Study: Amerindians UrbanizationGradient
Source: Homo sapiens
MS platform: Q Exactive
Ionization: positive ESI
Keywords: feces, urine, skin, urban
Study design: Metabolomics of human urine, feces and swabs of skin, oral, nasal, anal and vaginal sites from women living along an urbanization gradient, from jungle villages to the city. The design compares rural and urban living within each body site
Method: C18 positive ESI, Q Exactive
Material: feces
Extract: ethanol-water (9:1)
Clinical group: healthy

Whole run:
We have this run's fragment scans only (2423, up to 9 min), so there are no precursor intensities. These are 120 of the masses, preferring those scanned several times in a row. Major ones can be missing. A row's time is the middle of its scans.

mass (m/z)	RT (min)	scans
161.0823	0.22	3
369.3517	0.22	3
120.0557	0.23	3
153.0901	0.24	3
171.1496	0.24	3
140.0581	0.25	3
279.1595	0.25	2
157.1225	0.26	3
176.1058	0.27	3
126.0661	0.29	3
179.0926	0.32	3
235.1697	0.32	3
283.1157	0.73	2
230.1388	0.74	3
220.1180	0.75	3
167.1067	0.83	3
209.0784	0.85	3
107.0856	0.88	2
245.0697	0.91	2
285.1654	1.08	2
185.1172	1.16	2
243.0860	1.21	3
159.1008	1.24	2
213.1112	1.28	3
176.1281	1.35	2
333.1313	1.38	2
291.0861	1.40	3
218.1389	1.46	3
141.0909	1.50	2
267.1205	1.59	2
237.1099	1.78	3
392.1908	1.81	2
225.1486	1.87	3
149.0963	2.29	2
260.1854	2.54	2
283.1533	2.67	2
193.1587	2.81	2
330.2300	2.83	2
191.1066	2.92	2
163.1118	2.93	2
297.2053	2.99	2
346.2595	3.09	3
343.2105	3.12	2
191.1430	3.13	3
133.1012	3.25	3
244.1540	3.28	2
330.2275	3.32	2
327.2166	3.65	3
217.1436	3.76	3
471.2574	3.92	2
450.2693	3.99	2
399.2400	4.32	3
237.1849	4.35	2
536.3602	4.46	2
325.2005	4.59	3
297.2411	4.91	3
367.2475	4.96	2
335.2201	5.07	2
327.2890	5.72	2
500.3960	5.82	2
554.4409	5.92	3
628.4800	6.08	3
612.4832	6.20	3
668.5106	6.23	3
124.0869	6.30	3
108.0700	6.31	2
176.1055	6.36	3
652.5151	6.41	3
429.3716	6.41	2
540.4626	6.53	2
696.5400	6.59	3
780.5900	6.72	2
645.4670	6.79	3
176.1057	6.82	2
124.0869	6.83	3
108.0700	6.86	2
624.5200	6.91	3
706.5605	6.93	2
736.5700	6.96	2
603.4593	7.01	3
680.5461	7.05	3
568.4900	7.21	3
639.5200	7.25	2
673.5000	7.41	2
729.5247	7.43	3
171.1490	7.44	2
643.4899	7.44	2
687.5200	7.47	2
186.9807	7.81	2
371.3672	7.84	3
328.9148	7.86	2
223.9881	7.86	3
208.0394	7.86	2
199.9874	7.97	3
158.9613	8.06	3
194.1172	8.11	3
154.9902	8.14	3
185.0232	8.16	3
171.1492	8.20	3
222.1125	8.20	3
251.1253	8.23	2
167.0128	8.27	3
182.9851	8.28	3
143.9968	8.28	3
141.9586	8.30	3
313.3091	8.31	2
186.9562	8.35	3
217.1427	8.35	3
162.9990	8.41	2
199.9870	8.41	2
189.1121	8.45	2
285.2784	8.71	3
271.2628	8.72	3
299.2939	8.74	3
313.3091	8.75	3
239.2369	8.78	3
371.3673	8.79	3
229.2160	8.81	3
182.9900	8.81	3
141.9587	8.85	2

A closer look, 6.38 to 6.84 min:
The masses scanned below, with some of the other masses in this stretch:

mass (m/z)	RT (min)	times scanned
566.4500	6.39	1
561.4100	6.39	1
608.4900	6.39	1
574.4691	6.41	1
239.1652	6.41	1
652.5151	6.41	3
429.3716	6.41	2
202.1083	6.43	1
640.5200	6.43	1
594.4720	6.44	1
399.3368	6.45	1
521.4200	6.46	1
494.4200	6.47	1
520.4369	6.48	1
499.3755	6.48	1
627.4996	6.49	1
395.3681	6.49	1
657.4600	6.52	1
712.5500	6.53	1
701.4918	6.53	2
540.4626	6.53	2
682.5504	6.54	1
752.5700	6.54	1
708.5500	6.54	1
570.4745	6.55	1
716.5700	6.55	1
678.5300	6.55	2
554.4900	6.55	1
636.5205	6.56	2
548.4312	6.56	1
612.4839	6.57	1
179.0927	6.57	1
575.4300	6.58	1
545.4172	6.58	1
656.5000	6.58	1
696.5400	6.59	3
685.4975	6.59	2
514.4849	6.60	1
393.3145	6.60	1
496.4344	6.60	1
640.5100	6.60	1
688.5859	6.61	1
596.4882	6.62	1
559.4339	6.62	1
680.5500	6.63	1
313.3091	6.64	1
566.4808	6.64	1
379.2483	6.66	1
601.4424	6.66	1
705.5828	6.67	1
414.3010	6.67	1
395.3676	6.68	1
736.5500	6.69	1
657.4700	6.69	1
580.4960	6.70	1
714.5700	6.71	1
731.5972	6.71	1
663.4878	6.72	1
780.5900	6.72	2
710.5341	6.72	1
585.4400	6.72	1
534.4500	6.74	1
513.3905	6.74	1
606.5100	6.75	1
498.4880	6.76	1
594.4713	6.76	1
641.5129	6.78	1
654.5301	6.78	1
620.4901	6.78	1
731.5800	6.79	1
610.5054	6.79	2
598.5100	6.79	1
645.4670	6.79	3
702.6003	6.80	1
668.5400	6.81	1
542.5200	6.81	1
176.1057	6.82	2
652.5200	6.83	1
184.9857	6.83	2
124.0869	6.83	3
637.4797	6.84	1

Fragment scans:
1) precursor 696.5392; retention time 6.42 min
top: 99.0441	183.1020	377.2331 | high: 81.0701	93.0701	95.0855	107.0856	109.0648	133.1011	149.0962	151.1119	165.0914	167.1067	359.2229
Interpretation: Tentative composition C40H74NO8+. This scan alone may not settle the call.
Peak assignments: 377.2331 = C22H33O5+ | 359.2229 = C22H31O4+ | 183.1020 = C10H15O3+ | 167.1067 = C10H15O2+ | 165.0914 = C10H13O2+ | 151.1119 = C10H15O+ | 149.0962 = C10H13O+ | 109.0648 = C7H9O+ | 107.0856 = C8H11+ | 99.0441 = C5H7O2+ | 95.0855 = C7H11+ | 93.0701 = C7H9+ | 81.0701 = C6H9+

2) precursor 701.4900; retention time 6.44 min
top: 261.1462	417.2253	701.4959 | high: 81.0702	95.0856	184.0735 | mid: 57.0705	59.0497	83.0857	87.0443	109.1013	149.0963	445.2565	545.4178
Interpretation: Fragments with one fitting formula: 149.0963 C10H13O+, 109.1013 C8H13+, 95.0856 C7H11+, 87.0443 C4H7O2+, 83.0857 C6H11+, 81.0702 C6H9+, 59.0497 C3H7O+, 57.0705 C4H9+.

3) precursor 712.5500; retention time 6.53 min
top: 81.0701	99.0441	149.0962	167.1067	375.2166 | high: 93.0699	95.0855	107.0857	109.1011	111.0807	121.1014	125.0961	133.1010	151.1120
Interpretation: Tentative composition C44H74NO6+. This scan alone may not settle the call.
Peak assignments: 375.2166 = C22H31O5+ | 167.1067 = C10H15O2+ | 151.1120 = C10H15O+ | 149.0962 = C10H13O+ | 111.0807 = C7H11O+ | 109.1011 = C8H13+ | 107.0857 = C8H11+ | 99.0441 = C5H7O2+ | 95.0855 = C7H11+ | 93.0699 = C7H9+ | 81.0701 = C6H9+

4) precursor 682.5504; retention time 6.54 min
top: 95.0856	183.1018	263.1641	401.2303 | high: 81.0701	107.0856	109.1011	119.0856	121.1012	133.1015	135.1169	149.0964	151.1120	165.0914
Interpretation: Fragments with one fitting formula: 151.1120 C10H15O+, 149.0964 C10H13O+, 119.0856 C9H11+, 109.1011 C8H13+, 107.0856 C8H11+, 95.0856 C7H11+, 81.0701 C6H9+.

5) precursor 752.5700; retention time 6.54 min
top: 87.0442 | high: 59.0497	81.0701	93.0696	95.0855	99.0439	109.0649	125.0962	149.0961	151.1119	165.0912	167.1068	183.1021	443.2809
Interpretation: Fragments with one fitting formula: 95.0855 C7H11+, 93.0696 C7H9+, 87.0442 C4H7O2+, 81.0701 C6H9+, 59.0497 C3H7O+.

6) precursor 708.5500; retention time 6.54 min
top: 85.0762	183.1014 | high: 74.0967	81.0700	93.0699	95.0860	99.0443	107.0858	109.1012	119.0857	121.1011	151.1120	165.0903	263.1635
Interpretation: Fragments with one fitting formula: 151.1120 C10H15O+, 119.0857 C9H11+, 109.1012 C8H13+, 107.0858 C8H11+, 99.0443 C5H7O2+, 95.0860 C7H11+, 93.0699 C7H9+, 85.0762 C4H9N2+, 81.0700 C6H9+, 74.0967 C4H12N+.

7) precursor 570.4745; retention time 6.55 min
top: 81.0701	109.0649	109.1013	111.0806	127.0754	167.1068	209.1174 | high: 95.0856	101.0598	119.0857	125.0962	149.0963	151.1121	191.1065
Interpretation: C33H64NO6+; most likely C33H60O6 as [M+NH4]+. No structure assigned. This ion alone may not settle the call.
Peak assignments: 209.1174 = C12H17O3+ | 191.1065 = C12H15O2+ | 167.1068 = C10H15O2+ | 151.1121 = C10H15O+ | 149.0963 = C10H13O+ | 127.0754 = C7H11O2+ | 119.0857 = C9H11+ | 111.0806 = C7H11O+ | 109.1013 = C8H13+ | 109.0649 = C7H9O+ | 101.0598 = C5H9O2+ | 95.0856 = C7H11+ | 81.0701 = C6H9+

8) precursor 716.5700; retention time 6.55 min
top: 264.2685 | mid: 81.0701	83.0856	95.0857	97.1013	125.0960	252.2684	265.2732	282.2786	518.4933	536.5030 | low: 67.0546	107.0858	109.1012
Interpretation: Probably HexCer 34:1;O3, C40H77NO9, as [M+H]+.
Peak assignments: 536.5030 = C34H66NO3+ (loss of C6H12O6) | 518.4933 = C34H64NO2+ (loss of C6H14O7) | 282.2786 = C18H36NO+ | 264.2685 = C18H34N+ | 252.2684 = C17H34N+ | 109.1012 = C8H13+ | 107.0858 = C8H11+ | 97.1013 = C7H13+ | 95.0857 = C7H11+ | 83.0856 = C6H11+ | 81.0701 = C6H9+ | 67.0546 = C5H7+

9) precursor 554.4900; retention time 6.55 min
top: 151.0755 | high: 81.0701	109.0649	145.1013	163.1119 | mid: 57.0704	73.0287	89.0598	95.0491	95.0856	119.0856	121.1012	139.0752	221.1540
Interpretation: Tentative formulas, best first: C37H64NO2+, score 0.32; C32H64N3O4+, score 0.14. Fragments with one fitting formula: 145.1013 C11H13+, 119.0856 C9H11+, 95.0856 C7H11+, 89.0598 C4H9O2+, 81.0701 C6H9+, 73.0287 C3H5O2+, 57.0704 C4H9+.

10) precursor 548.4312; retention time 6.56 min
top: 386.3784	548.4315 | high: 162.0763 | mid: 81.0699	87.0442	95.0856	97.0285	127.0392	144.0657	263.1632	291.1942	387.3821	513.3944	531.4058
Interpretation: Tentative composition C33H58NO5+.
Peak assignments: 548.4315 = precursor | 531.4058 = C33H55O5+ (loss of NH3) | 513.3944 = C33H53O4+ (loss of H2O + NH3) | 386.3784 = C27H48N+ (loss of C6H10O5) | 291.1942 = C18H27O3+ | 263.1632 = C16H23O3+ | 162.0763 = C6H12NO4+ | 144.0657 = C6H10NO3+ | 127.0392 = C6H7O3+ | 97.0285 = C5H5O2+ | 95.0856 = C7H11+ | 87.0442 = C4H7O2+ | 81.0699 = C6H9+

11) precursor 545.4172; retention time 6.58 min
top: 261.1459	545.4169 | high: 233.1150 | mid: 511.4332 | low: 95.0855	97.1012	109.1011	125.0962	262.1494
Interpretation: Tentative composition C32H58NaO5+. This scan alone may not settle the call.
Peak assignments: 545.4169 = precursor | 261.1459 = C14H22NaO3+ | 233.1150 = C12H18NaO3+ | 95.0855 = C7H11+

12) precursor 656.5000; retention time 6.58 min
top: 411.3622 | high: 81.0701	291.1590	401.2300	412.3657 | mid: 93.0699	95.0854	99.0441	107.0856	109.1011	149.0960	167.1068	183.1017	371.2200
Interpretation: Tentative formulas, best first: C39H66N3O5+, score 0.11. Fragments with one fitting formula: 109.1011 C8H13+, 107.0856 C8H11+, 95.0854 C7H11+, 93.0699 C7H9+, 81.0701 C6H9+.

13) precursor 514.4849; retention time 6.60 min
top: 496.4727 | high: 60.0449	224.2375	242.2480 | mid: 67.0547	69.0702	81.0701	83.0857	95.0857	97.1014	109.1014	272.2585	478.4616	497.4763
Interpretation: Tentatively the lipid Cer 31:0;O3 (C31H63NO4, [M+H]+).
Peak assignments: 496.4727 = C31H62NO3+ (loss of H2O) | 478.4616 = C31H60NO2+ (loss of 2 H2O) | 272.2585 = C16H34NO2+ | 242.2480 = C15H32NO+ | 224.2375 = C15H30N+ | 109.1014 = C8H13+ | 97.1014 = C7H13+ | 95.0857 = C7H11+ | 83.0857 = C6H11+ | 81.0701 = C6H9+ | 69.0702 = C5H9+ | 67.0547 = C5H7+ | 60.0449 = C2H6NO+

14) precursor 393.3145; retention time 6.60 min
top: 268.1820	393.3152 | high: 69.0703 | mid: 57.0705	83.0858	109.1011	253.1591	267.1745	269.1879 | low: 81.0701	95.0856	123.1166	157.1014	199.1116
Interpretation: Tentatively Ergosta-4,6,8(14),22-tetraen-3-one, CC(C)C(C)C=CC(C)C1CCC2=C3C=CC4=CC(=O)CCC4(C)C3CCC21C (C28H40O, [M+H]+).
Possible structures for C28H40O [M+H]+ (probability): Ergosta-4,6,8(14),22-tetraen-3-one, CC(C)C(C)C=CC(C)C1CCC2=C3C=CC4=CC(=O)CCC4(C)C3CCC21C, p=0.68 | not listed, p=0.32
Peak assignments: 393.3152 = precursor | 268.1820 = C19H24O+• | 267.1745 = C19H23O+ (loss of C9H18) | 253.1591 = C18H21O+ (loss of C10H20) | 199.1116 = C14H15O+ (loss of C14H26) | 157.1014 = C12H13+ | 123.1166 = C9H15+ | 109.1011 = C8H13+ | 95.0856 = C7H11+ | 83.0858 = C6H11+ | 81.0701 = C6H9+ | 69.0703 = C5H9+ | 57.0705 = C4H9+

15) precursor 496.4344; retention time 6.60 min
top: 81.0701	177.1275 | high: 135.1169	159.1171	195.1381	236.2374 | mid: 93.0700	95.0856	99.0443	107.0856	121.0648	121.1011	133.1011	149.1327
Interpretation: Tentative composition C30H58NO4+.
Peak assignments: 236.2374 = C16H30N+ | 195.1381 = C12H19O2+ | 177.1275 = C12H17O+ | 159.1171 = C12H15+ | 149.1327 = C11H17+ | 121.0648 = C8H9O+ | 107.0856 = C8H11+ | 99.0443 = C5H7O2+ | 95.0856 = C7H11+ | 93.0700 = C7H9+ | 81.0701 = C6H9+

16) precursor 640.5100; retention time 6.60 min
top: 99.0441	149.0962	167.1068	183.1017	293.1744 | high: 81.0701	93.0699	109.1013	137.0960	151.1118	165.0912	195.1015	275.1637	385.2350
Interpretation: Fragments with one fitting formula: 109.1013 C8H13+, 93.0699 C7H9+, 81.0701 C6H9+.

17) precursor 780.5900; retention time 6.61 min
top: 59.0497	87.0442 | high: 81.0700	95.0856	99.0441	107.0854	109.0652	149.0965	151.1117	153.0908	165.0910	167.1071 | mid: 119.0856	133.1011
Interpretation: Fragments with one fitting formula: 149.0965 C10H13O+, 119.0856 C9H11+, 109.0652 C7H9O+, 107.0854 C8H11+, 95.0856 C7H11+, 87.0442 C4H7O2+, 81.0700 C6H9+, 59.0497 C3H7O+.

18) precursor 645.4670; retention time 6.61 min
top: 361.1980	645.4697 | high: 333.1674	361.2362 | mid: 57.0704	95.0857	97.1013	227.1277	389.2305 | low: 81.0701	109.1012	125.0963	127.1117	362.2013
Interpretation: Tentative composition C37H66NaO7+. This scan alone may not settle the call.
Peak assignments: 645.4697 = precursor | 389.2305 = C21H34NaO5+ | 361.1980 = C19H30NaO5+ | 333.1674 = C17H26NaO5+ | 227.1277 = C12H19O4+ | 127.1117 = C8H15O+ | 109.1012 = C8H13+ | 97.1013 = C7H13+ | 95.0857 = C7H11+ | 81.0701 = C6H9+ | 57.0704 = C4H9+

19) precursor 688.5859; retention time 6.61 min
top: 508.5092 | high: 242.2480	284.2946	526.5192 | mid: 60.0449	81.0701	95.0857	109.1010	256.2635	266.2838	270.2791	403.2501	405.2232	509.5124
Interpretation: Tentative formulas, best first: C43H78NO5+, score 0.69. Under C43H78NO5+: peaks explained: 526.5192 C33H68NO3+, 508.5092 C33H66NO2+, 284.2946 C18H38NO+, 270.2791 C17H36NO+, 266.2838 C18H36N+, 256.2635 C16H34NO+, 242.2480 C15H32NO+, 109.1010 C8H13+, 95.0857 C7H11+, 81.0701 C6H9+.

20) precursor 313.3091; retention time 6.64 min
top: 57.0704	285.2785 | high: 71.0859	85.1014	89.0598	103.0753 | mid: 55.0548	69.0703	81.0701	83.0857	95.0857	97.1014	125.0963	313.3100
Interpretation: C20H41O2+; most likely C20H40O2 as [M+H]+. No structure assigned. Class: Fatty Acyls.
Peak assignments: 313.3100 = precursor | 285.2785 = C18H37O2+ (loss of C2H4) | 103.0753 = C5H11O2+ | 97.1014 = C7H13+ | 95.0857 = C7H11+ | 85.1014 = C6H13+ | 83.0857 = C6H11+ | 81.0701 = C6H9+ | 71.0859 = C5H11+ | 69.0703 = C5H9+ | 57.0704 = C4H9+ | 55.0548 = C4H7+

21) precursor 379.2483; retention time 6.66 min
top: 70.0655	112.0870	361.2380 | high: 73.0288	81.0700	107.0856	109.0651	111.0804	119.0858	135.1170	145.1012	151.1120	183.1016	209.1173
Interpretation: Precursor loses H2O to 361.2380. Fragments with one fitting formula: 151.1120 C10H15O+, 145.1012 C11H13+, 119.0858 C9H11+, 109.0651 C7H9O+, 107.0856 C8H11+, 81.0700 C6H9+, 73.0288 C3H5O2+, 70.0655 C4H8N+.

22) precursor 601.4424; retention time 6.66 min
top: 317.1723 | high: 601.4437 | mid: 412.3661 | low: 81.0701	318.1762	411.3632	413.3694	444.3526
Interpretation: C35H62NaO6+; most likely C35H62O6 as [M+Na]+. No structure assigned. This ion alone may not settle the call.
Peak assignments: 601.4437 = precursor | 317.1723 = C17H26NaO4+

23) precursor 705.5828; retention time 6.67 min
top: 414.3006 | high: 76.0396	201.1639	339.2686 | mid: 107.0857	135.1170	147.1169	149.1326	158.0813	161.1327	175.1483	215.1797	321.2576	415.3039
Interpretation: C42H77N2O6+; most likely C42H73NO6 as [M+NH4]+. No structure assigned. Class: Steroids and steroid derivatives.
Possible structures for C42H73NO6 [M+NH4]+ (probability): CCCCCCCCCCCCCCCC(=O)OC1CCC2(C)C(C1)CC(O)C1C2CCC2(C)C(C(C)CCC(=O)NCC(=O)O)CCC12 (in silico), p=0.11 | CCCCCCCCCCCCCCCC(=O)OC1CCC2(C)C(CCC3C2CC(O)C2(C)C(C(C)CCC(=O)NCC(=O)O)CCC32)C1, p=0.09 | CCCCCCCCCCCCCCCC(=O)OC1CC2CC(O)CCC2(C)C2CCC3(C)C(C(C)CCC(=O)NCC(=O)O)CCC3C12 (in silico), p=0.04 | not listed, p=0.76
Peak assignments: 339.2686 = C24H35O+ | 321.2576 = C24H33+ | 215.1797 = C16H23+ | 201.1639 = C15H21+ | 175.1483 = C13H19+ | 161.1327 = C12H17+ | 158.0813 = C7H12NO3+ | 149.1326 = C11H17+ | 147.1169 = C11H15+ | 107.0857 = C8H11+ | 76.0396 = C2H6NO2+

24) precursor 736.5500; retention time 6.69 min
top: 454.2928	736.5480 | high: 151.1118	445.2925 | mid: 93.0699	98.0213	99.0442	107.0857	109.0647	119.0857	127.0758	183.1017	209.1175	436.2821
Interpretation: Tentative composition C44H75NNaO6+.
Possible structures for C44H75NO6 [M+Na]+ (probability): CCCCCCCCC=CCCCCCCCC(=O)OC1CCC2(C)C(CCC3C2CC(O)C2(C)C(C(C)CCC(=O)NCC(=O)O)CCC32)C1 (in silico), p=0.11 | not listed, p=0.89
Peak assignments: 736.5480 = precursor | 454.2928 = C26H41NNaO4+ | 445.2925 = C25H42NaO5+ | 436.2821 = C26H39NNaO3+ | 209.1175 = C12H17O3+ | 183.1017 = C10H15O3+ | 151.1118 = C10H15O+ | 127.0758 = C7H11O2+ | 119.0857 = C9H11+ | 109.0647 = C7H9O+ | 107.0857 = C8H11+ | 99.0442 = C5H7O2+ | 98.0213 = C2H5NNaO2+ | 93.0699 = C7H9+

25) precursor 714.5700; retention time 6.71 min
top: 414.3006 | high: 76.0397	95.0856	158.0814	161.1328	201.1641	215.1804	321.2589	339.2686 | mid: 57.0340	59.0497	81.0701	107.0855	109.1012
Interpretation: C44H76NO6+; most likely C44H75NO6 as [M+H]+. No structure assigned. Class: Steroids and steroid derivatives.
Possible structures for C44H75NO6 [M+H]+ (probability): CCCCCCCCC=CCCCCCCCC(=O)OC1CCC2(C)C(CCC3C2CC(O)C2(C)C(C(C)CCC(=O)NCC(=O)O)CCC32)C1 (in silico), p=0.12 | CCCCCCCCC=CCCCCCCCC(=O)OC1CC2CC(O)CCC2(C)C2CCC3(C)C(C(C)CCC(=O)NCC(=O)O)CCC3C12 (in silico), p=0.04 | not listed, p=0.84
Peak assignments: 414.3006 = C26H40NO3+ | 339.2686 = C24H35O+ | 321.2589 = C24H33+ | 215.1804 = C16H23+ | 201.1641 = C15H21+ | 161.1328 = C12H17+ | 158.0814 = C7H12NO3+ | 109.1012 = C8H13+ | 107.0855 = C8H11+ | 95.0856 = C7H11+ | 81.0701 = C6H9+ | 76.0397 = C2H6NO2+ | 59.0497 = C3H7O+ | 57.0340 = C3H5O+

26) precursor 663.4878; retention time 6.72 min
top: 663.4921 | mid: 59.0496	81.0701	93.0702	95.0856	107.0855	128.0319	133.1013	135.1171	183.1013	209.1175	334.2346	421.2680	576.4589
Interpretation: C36H68N2NaO7+; most likely C36H68N2O7 as [M+Na]+. No structure assigned. This ion alone may not settle the call.
Peak assignments: 663.4921 = precursor | 576.4589 = C33H63NNaO5+ (loss of C3H5NO2) | 421.2680 = C21H38N2NaO5+ | 334.2346 = C18H33NNaO3+ | 209.1175 = C12H17O3+ | 183.1013 = C10H15O3+ | 128.0319 = C3H7NNaO3+ | 107.0855 = C8H11+ | 95.0856 = C7H11+ | 93.0702 = C7H9+ | 81.0701 = C6H9+ | 59.0496 = C3H7O+

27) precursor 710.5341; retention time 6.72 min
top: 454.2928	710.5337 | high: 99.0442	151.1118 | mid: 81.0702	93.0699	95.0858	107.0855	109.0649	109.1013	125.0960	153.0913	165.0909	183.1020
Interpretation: C42H73NNaO6+; most likely C42H73NO6 as [M+Na]+. No structure assigned. This scan alone may not settle the call.
Possible structures for C42H73NO6 [M+Na]+ (probability): CCCCCCCCCCCCCCCC(=O)OC1CCC2(C)C(CCC3C2CC(O)C2(C)C(C(C)CCC(=O)NCC(=O)O)CCC32)C1, p=0.28 | CCCCCCCCCCCCCCCC(=O)OC1CC2C(CCC3CC(O)CCC32C)C2CCC(C(C)CCC(=O)NCC(=O)O)C12C (in silico), p=0.03 | CCCCCCCCCCCCCCCC(=O)OC1CC2CC(O)CCC2(C)C2CCC3(C)C(C(C)CCC(=O)NCC(=O)O)CCC3C12 (in silico), p=0.03 | not listed, p=0.66
Peak assignments: 710.5337 = precursor | 454.2928 = C26H41NNaO4+ | 183.1020 = C10H15O3+ | 165.0909 = C10H13O2+ | 153.0913 = C9H13O2+ | 151.1118 = C10H15O+ | 109.1013 = C8H13+ | 109.0649 = C7H9O+ | 107.0855 = C8H11+ | 99.0442 = C5H7O2+ | 95.0858 = C7H11+ | 93.0699 = C7H9+ | 81.0702 = C6H9+

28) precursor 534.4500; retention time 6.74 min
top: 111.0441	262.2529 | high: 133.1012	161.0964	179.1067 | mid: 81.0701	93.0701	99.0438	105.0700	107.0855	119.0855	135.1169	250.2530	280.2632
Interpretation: Tentative composition C33H60NO4+. This scan alone may not settle the call.
Peak assignments: 280.2632 = C18H34NO+ | 262.2529 = C18H32N+ | 250.2530 = C17H32N+ | 179.1067 = C11H15O2+ | 161.0964 = C11H13O+ | 119.0855 = C9H11+ | 111.0441 = C6H7O2+ | 107.0855 = C8H11+ | 105.0700 = C8H9+ | 99.0438 = C5H7O2+ | 93.0701 = C7H9+ | 81.0701 = C6H9+

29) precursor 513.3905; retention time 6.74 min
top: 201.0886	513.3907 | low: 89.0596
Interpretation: C31H54NaO4+; most likely C31H54O4 as [M+Na]+. No structure assigned. This ion alone may not settle the call.
Peak assignments: 513.3907 = precursor | 201.0886 = C11H14NaO2+

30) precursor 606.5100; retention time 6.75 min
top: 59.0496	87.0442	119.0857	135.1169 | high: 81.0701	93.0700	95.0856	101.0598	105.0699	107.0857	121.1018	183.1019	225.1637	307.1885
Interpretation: Tentative composition C37H68NO5+. This ion alone may not settle the call.
Peak assignments: 225.1637 = C17H21+ | 183.1019 = C10H15O3+ | 119.0857 = C9H11+ | 107.0857 = C8H11+ | 105.0699 = C8H9+ | 101.0598 = C5H9O2+ | 95.0856 = C7H11+ | 93.0700 = C7H9+ | 87.0442 = C4H7O2+ | 81.0701 = C6H9+ | 59.0496 = C3H7O+

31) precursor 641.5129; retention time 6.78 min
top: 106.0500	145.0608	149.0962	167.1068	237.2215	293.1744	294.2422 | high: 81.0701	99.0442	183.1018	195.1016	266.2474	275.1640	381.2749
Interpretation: C36H69N2O7+; most likely C36H68N2O7 as [M+H]+. No structure assigned. Class: Carboxylic acids and derivatives. This scan alone may not settle the call.
Peak assignments: 381.2749 = C21H37N2O4+ | 294.2422 = C18H32NO2+ | 293.1744 = C17H25O4+ | 275.1640 = C17H23O3+ | 266.2474 = C17H32NO+ | 237.2215 = C16H29O+ | 195.1016 = C11H15O3+ | 183.1018 = C10H15O3+ | 167.1068 = C10H15O2+ | 149.0962 = C10H13O+ | 145.0608 = C5H9N2O3+ | 106.0500 = C3H8NO3+ | 99.0442 = C5H7O2+ | 81.0701 = C6H9+

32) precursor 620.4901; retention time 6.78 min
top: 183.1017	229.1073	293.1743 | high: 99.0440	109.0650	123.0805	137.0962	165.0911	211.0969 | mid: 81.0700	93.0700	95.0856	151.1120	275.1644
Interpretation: Tentative formulas, best first: C37H66NO6+, score 0.47. Fragments with one fitting formula: 151.1120 C10H15O+, 109.0650 C7H9O+, 95.0856 C7H11+, 93.0700 C7H9+, 81.0700 C6H9+.

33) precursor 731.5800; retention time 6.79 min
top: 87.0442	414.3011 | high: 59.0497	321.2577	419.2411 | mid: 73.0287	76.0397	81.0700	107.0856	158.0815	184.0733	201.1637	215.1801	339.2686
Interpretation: Fragments with one fitting formula: 158.0815 C7H12NO3+, 107.0856 C8H11+, 87.0442 C4H7O2+, 81.0700 C6H9+, 76.0397 C2H6NO2+, 73.0287 C3H5O2+, 59.0497 C3H7O+.

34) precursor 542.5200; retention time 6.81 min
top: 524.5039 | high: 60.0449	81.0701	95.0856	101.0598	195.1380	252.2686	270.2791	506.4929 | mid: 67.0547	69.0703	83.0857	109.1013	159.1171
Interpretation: Fragments with one fitting formula: 159.1171 C12H15+, 109.1013 C8H13+, 95.0856 C7H11+, 83.0857 C6H11+, 81.0701 C6H9+, 69.0703 C5H9+, 67.0547 C5H7+, 60.0449 C2H6NO+.

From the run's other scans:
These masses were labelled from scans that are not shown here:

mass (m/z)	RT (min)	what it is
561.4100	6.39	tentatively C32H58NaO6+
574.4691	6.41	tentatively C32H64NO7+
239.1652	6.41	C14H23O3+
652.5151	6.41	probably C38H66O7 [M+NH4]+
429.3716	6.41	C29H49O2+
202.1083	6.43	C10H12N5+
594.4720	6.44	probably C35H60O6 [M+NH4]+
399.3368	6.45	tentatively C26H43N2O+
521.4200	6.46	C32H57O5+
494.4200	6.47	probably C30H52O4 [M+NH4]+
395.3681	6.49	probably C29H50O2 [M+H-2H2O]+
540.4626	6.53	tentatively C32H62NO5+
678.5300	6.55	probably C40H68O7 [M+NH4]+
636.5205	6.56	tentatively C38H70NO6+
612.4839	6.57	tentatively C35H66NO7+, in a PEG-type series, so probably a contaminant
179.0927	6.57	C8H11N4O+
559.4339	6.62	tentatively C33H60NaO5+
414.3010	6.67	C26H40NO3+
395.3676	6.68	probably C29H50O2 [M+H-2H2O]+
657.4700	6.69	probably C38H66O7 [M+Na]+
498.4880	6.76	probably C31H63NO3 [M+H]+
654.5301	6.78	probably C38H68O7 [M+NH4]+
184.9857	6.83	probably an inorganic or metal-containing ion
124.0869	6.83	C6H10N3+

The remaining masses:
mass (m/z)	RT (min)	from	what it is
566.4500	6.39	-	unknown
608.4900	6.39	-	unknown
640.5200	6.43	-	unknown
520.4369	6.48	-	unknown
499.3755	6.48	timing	probably [M+Na]+ of the molecule that gives 494.4200 (C30H52O4)
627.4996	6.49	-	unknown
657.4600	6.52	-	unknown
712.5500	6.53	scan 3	tentatively C44H74NO6+
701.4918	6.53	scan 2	unknown
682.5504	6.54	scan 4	unknown
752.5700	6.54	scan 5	unknown
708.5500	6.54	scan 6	unknown
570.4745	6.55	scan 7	probably C33H60O6 [M+NH4]+
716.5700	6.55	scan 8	likely HexCer 34:1;O3, C40H77NO9 [M+H]+
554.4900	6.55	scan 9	unknown
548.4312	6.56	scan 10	tentatively C33H58NO5+
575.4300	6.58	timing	probably [M+Na]+ of the molecule that gives 570.4745 (C33H60O6)
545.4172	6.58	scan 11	tentatively C32H58NaO5+
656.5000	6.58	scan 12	unknown
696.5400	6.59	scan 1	tentatively C40H74NO8+
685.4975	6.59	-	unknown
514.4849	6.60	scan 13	tentatively Cer 31:0;O3, C31H63NO4 [M+H]+
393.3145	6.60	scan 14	tentatively Ergosta-4,6,8(14),22-tetraen-3-one, C28H40O [M+H]+
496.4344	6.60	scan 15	tentatively C30H58NO4+
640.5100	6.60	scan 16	unknown
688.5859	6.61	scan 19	unknown
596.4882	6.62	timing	probably [M+NH4]+ of the molecule that gives 601.4424 (C35H62O6)
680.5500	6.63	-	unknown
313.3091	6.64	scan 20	probably C20H40O2 [M+H]+
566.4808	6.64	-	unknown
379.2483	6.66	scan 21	unknown
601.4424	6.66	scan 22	probably C35H62O6 [M+Na]+
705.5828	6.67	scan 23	probably C42H73NO6 [M+NH4]+
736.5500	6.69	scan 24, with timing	probably [M+Na]+ of the molecule that gives 714.5700 (C44H75NO6)
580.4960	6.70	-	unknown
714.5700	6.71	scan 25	probably C44H75NO6 [M+H]+
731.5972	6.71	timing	probably [M+NH4]+ of the molecule that gives 714.5700 (C44H75NO6)
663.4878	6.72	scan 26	probably C36H68N2O7 [M+Na]+
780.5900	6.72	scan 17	unknown
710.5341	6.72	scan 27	probably C42H73NO6 [M+Na]+
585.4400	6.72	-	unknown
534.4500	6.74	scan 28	tentatively C33H60NO4+
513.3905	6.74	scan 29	probably C31H54O4 [M+Na]+
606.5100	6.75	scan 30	tentatively C37H68NO5+
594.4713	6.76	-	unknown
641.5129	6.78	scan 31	probably C36H68N2O7 [M+H]+
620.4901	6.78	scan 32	unknown
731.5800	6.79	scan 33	unknown
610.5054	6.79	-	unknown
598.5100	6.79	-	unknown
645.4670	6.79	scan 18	tentatively C37H66NaO7+
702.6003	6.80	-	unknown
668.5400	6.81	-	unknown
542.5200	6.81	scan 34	unknown
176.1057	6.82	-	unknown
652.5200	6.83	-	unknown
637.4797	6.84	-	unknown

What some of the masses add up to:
- At 6.47 min, 2 masses probably come from one molecule, C30H52O4: 494.4200 [M+NH4]+ and 499.3755 [M+Na]+.
- At 6.55 min, 2 masses probably come from one molecule, C33H60O6: 570.4745 [M+NH4]+ and 575.4300 [M+Na]+.
- At 6.66 min, 2 masses probably come from one molecule, C35H62O6: 601.4424 [M+Na]+ and 596.4882 [M+NH4]+.
- At 6.71 min, 3 masses probably come from one molecule, C44H75NO6: 714.5700 [M+H]+, 736.5500 [M+Na]+ and 731.5972 [M+NH4]+.